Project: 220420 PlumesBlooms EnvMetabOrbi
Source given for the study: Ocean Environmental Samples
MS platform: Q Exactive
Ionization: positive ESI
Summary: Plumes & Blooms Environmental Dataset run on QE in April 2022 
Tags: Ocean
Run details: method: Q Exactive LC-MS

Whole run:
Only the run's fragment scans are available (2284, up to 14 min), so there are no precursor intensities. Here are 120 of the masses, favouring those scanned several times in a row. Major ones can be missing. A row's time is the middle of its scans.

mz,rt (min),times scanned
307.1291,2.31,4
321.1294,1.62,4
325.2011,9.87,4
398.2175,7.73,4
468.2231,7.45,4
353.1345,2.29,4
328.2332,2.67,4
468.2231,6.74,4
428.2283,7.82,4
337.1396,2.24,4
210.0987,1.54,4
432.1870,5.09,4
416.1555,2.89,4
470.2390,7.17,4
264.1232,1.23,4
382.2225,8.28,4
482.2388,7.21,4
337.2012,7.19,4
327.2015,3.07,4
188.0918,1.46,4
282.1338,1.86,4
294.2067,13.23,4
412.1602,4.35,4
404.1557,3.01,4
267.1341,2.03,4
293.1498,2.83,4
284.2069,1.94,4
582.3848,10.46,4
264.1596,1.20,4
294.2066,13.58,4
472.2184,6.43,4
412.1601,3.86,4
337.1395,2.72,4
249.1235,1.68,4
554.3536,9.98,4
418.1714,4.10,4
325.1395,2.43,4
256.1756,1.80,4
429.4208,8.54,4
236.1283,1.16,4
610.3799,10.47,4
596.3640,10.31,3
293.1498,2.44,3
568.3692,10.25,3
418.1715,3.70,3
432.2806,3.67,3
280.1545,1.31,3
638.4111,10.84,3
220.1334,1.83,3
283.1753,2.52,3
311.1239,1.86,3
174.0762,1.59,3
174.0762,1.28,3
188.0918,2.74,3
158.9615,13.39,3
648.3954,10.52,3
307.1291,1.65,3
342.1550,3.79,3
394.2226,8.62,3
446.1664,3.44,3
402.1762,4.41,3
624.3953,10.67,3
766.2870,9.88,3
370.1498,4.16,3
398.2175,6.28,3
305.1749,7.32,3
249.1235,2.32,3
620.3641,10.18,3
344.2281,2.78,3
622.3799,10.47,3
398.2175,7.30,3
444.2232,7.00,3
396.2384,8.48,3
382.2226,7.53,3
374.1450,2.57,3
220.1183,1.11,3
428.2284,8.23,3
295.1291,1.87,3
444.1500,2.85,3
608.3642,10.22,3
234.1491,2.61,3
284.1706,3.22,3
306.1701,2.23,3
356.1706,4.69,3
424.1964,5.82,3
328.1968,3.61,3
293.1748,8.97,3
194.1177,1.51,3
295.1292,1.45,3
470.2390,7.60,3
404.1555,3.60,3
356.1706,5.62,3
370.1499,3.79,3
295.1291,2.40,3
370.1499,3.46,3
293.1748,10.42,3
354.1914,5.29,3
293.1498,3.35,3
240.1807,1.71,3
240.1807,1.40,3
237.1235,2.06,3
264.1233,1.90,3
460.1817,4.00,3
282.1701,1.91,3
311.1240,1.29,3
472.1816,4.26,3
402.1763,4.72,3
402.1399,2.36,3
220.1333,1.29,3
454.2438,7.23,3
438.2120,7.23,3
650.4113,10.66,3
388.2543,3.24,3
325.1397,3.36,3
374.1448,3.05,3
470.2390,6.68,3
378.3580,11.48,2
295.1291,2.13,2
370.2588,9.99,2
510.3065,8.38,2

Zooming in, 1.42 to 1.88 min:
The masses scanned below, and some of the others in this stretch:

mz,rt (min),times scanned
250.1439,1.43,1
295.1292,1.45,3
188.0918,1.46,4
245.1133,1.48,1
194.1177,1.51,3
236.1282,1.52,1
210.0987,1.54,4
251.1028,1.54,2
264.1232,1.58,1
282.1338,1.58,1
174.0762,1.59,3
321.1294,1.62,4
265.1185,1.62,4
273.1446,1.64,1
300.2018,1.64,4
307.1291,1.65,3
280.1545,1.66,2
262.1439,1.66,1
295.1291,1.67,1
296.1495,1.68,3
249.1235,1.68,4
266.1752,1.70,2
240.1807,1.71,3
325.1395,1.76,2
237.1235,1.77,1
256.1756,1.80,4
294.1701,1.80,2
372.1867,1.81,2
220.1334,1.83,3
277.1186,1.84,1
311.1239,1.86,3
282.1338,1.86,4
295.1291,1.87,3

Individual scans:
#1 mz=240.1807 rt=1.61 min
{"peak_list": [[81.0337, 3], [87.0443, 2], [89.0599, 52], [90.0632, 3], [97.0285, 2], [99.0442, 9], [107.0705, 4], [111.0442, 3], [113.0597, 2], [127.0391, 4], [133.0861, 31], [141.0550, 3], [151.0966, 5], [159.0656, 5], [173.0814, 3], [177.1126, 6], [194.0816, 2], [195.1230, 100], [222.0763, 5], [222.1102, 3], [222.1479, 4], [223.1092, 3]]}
Ion C10H26NO5+, likely [M+NH4]+ of C10H22O5; structure open.
Possible structures for C10H22O5 [M+NH4]+ (probability): 3,6,9,12-Tetraoxatetradecan-1-ol, CCOCCOCCOCCOCCO 0.43 | not listed 0.57

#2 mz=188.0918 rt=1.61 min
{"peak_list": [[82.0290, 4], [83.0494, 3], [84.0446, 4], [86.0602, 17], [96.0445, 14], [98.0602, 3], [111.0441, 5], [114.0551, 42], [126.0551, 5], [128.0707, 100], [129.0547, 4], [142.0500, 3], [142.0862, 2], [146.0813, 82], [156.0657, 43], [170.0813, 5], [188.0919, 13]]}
Peaks explained: 156.0657 C7H10NO3+, 146.0813 C6H12NO3+, 128.0707 C6H10NO2+, 114.0551 C5H8NO2+, 96.0445 C5H6NO+, 86.0602 C4H8NO+. Composition C8H14NO4+; not identified further. Likely class: Organooxygen compounds.

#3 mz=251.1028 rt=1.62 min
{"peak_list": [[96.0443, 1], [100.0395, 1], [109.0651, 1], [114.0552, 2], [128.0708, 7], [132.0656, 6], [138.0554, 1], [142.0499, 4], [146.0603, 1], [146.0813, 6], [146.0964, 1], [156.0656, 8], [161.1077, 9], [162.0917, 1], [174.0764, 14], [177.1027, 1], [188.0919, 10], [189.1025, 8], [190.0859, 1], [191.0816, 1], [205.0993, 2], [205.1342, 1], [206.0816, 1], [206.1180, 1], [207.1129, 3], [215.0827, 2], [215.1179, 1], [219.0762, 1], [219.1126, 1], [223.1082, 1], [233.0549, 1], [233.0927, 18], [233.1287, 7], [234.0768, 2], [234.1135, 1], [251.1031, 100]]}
Composition C12H15N2O4+; not identified further.

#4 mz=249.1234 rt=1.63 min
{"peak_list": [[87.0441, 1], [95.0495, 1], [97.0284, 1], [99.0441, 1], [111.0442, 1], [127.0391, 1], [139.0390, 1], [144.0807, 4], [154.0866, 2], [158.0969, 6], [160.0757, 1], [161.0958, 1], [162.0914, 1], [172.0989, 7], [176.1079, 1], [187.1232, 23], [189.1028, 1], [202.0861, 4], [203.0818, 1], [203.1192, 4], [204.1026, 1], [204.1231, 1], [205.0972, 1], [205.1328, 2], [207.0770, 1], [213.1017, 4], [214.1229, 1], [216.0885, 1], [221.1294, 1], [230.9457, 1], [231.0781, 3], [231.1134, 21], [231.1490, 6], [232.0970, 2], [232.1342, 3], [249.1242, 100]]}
Peaks explained: 231.1134 C13H15N2O2+, 213.1017 C13H13N2O+, 202.0861 C12H12NO2+, 187.1232 C12H15N2+, 158.0969 C11H12N+, 144.0807 C10H10N+. Composition C13H17N2O3+; not identified further.

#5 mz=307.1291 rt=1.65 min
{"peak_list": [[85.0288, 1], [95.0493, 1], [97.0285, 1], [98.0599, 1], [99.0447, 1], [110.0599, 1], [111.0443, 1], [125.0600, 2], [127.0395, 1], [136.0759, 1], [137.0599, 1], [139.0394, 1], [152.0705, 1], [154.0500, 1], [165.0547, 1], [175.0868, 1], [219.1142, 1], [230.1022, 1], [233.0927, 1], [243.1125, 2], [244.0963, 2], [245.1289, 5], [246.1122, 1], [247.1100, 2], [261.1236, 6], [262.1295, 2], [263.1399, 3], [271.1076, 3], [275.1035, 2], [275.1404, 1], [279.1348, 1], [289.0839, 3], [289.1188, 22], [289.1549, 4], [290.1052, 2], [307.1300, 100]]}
Composition C15H19N2O5+; not identified further.

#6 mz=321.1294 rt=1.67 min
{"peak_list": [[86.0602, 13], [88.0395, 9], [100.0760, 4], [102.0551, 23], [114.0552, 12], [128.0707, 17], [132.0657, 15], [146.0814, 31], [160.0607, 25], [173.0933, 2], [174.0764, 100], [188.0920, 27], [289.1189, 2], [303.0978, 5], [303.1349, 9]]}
Ion C12H21N2O8+, likely [M+H]+ of C12H20N2O8; structure open.
Possible structures for C12H20N2O8 [M+H]+ (probability): COC(=O)CN(CCN(CC(=O)O)CC(=O)OC)CC(=O)O 0.15 | CC(C(=O)O)N(CCN(CC(=O)O)C(C)C(=O)O)CC(=O)O 0.07 | O=C(O)CCN(CCN(CCC(=O)O)CC(=O)O)CC(=O)O 0.04 | not listed 0.74

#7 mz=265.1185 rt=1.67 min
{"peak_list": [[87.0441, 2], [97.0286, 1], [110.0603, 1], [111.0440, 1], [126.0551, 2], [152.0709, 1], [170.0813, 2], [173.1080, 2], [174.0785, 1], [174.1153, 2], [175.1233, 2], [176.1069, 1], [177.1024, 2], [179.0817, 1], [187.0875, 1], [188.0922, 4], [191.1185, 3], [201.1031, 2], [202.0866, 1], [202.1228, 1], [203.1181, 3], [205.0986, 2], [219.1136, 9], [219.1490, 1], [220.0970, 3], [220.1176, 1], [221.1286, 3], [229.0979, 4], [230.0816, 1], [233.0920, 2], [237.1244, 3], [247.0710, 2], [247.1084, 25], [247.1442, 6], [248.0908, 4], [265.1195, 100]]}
Composition C13H17N2O4+; not identified further.

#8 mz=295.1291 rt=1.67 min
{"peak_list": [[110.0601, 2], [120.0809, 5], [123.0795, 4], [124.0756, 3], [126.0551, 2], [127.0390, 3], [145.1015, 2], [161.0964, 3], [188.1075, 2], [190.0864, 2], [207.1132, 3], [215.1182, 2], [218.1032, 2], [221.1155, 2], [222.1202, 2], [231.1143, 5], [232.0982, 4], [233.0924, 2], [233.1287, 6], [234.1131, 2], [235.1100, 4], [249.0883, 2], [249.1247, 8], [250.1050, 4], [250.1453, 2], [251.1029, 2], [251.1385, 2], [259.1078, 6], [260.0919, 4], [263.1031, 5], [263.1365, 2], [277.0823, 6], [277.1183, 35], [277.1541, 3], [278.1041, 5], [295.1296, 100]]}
Composition C14H19N2O5+; not identified further.

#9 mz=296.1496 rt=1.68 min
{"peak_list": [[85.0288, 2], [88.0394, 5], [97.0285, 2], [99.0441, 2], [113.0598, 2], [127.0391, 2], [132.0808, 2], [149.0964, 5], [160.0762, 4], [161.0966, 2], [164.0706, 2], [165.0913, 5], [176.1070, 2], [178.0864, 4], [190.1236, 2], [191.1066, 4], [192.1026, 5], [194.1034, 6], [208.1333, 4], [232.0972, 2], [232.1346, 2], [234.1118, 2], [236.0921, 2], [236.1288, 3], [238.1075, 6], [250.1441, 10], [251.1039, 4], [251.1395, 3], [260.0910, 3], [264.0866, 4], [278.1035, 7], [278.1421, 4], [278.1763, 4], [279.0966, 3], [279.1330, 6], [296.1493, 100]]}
Peaks explained: 250.1441 C14H20NO3+, 238.1075 C12H16NO4+, 194.1034 C7H16NO5+, 192.1026 C11H14NO2+, 165.0913 C10H13O2+, 149.0964 C10H13O+. Ion C15H22NO5+, likely [M+H]+ of C15H21NO5; structure open.

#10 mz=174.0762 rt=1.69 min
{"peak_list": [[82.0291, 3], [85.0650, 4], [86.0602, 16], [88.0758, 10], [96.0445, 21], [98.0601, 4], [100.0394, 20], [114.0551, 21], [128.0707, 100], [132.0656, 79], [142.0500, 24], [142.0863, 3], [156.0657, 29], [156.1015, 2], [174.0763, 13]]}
Assigned ions: 132.0656 C5H10NO3+, 128.0707 C6H10NO2+. Composition C7H12NO4+; not identified further.

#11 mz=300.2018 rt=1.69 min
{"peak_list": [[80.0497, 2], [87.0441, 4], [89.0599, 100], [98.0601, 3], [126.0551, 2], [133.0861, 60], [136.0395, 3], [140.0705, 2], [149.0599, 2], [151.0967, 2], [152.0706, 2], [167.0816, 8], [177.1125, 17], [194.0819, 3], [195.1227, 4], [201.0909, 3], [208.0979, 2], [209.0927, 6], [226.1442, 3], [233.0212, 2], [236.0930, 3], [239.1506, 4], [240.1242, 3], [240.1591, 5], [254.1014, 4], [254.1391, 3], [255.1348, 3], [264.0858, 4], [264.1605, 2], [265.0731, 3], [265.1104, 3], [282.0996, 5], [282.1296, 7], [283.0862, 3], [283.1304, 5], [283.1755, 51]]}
Fragment formulas: 283.1755 C12H27O7+, 133.0861 C6H13O3+, 89.0599 C4H9O2+. C12H26O7, seen as [M+NH4]+; assigned to Hexaethylene glycol, OCCOCCOCCOCCOCCOCCO. Likely class: Organooxygen compounds.
Possible structures for C12H26O7 [M+NH4]+ (probability): Hexaethylene glycol, OCCOCCOCCOCCOCCOCCO 0.92 | not listed 0.08

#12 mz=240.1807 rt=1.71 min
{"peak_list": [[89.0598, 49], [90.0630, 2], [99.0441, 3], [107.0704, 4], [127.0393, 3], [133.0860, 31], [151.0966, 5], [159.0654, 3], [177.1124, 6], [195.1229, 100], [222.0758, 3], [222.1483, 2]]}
Peaks explained: 195.1229 C8H19O5+, 177.1124 C8H17O4+, 151.0966 C6H15O4+, 107.0704 C4H11O3+, 89.0598 C4H9O2+. Ion C10H26NO5+, likely [M+NH4]+ of C10H22O5; structure open.
Possible structures for C10H22O5 [M+NH4]+ (probability): 3,6,9,12-Tetraoxatetradecan-1-ol, CCOCCOCCOCCOCCO 0.43 | not listed 0.57

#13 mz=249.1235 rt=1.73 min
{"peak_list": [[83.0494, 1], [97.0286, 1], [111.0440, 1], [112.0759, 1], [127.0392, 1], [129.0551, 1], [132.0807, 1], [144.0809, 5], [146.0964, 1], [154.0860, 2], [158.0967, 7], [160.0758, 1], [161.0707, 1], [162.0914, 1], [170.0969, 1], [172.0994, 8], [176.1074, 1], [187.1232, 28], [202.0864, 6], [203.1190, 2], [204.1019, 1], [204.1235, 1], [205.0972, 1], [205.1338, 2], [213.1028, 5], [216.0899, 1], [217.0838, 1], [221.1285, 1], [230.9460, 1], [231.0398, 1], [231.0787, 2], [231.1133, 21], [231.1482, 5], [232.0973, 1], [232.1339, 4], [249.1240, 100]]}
Composition C13H17N2O3+; not identified further.

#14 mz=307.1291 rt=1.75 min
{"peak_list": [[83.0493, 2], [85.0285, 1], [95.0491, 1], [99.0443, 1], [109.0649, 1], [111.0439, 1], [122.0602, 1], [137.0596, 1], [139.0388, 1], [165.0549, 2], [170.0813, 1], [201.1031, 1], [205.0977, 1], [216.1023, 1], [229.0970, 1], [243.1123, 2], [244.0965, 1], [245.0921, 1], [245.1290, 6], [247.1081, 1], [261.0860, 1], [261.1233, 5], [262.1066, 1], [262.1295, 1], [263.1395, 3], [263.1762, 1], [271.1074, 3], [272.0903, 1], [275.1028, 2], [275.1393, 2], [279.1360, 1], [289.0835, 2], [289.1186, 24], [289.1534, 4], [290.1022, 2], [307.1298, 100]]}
Peaks explained: 289.1186 C15H17N2O4+, 261.1233 C14H17N2O3+, 245.1290 C14H17N2O2+. Composition C15H19N2O5+; not identified further.

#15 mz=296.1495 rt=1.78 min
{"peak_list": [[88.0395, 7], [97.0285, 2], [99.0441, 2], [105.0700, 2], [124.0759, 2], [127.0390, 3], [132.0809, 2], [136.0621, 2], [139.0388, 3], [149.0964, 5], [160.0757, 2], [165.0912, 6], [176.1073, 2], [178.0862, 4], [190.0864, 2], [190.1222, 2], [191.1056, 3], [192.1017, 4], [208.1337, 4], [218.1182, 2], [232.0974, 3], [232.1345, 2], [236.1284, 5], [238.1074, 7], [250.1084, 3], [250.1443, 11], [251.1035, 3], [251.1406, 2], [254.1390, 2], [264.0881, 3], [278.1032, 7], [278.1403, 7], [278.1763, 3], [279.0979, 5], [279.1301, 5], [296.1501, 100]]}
Ion C15H22NO5+, likely [M+H]+ of C15H21NO5; structure open.

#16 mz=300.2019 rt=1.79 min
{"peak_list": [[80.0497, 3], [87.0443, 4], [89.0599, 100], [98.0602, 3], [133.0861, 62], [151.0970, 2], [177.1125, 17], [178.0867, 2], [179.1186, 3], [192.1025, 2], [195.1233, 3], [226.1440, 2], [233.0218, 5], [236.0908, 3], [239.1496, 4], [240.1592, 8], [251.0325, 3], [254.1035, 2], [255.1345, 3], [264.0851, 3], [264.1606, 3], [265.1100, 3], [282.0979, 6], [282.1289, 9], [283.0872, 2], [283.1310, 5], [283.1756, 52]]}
C12H26O7, seen as [M+NH4]+; assigned to Hexaethylene glycol, OCCOCCOCCOCCOCCOCCO. Likely class: Organooxygen compounds.
Possible structures for C12H26O7 [M+NH4]+ (probability): Hexaethylene glycol, OCCOCCOCCOCCOCCOCCO 0.92 | not listed 0.08

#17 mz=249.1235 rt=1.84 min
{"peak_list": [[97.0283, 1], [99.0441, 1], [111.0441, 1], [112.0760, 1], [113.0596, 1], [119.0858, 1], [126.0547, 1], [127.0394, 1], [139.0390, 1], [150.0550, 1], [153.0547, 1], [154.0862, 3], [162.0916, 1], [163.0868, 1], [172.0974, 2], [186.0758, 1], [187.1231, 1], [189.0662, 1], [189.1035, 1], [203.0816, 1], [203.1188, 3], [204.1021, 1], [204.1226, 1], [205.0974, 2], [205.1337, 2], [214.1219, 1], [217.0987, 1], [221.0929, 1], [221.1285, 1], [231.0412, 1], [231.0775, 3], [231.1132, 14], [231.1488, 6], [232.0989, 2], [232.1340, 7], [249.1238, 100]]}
Fragments: 231.1132 C13H15N2O2+, 205.1337 C12H17N2O+, 205.0974 C11H13N2O2+, 203.1188 C12H15N2O+, 172.0974 C8H14NO3+, 154.0862 C8H12NO2+. Composition C13H17N2O3+; not identified further.

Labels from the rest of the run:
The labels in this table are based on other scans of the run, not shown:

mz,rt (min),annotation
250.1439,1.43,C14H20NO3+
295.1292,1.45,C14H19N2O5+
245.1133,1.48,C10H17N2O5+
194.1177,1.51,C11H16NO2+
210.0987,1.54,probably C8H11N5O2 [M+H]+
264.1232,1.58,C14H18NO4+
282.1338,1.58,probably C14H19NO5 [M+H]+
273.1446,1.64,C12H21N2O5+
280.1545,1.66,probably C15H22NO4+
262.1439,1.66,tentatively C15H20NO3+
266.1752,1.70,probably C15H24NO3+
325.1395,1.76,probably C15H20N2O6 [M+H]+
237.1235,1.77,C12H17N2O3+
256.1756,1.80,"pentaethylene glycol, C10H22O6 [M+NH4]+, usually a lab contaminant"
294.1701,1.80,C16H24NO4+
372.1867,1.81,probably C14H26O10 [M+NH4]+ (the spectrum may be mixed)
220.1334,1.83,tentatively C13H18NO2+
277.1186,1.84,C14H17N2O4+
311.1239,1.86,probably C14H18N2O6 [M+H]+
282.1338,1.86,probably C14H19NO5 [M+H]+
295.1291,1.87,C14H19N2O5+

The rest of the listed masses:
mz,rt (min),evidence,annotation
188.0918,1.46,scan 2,C8H14NO4+
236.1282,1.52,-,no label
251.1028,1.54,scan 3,C12H15N2O4+
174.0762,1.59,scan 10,C7H12NO4+
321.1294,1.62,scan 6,probably C12H20N2O8 [M+H]+
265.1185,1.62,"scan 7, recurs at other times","C13H17N2O4+ (perhaps background, or a peak's tail)"
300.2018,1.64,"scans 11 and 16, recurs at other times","Hexaethylene glycol, C12H26O7 [M+NH4]+, usually a lab contaminant (perhaps background, or a peak's tail)"
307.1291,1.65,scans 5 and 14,C15H19N2O5+
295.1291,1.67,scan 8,C14H19N2O5+
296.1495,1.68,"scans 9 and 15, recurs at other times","probably C15H21NO5 [M+H]+ (perhaps background, or a peak's tail)"
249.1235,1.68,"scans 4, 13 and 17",C13H17N2O3+
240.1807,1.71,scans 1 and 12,probably C10H22O5 [M+NH4]+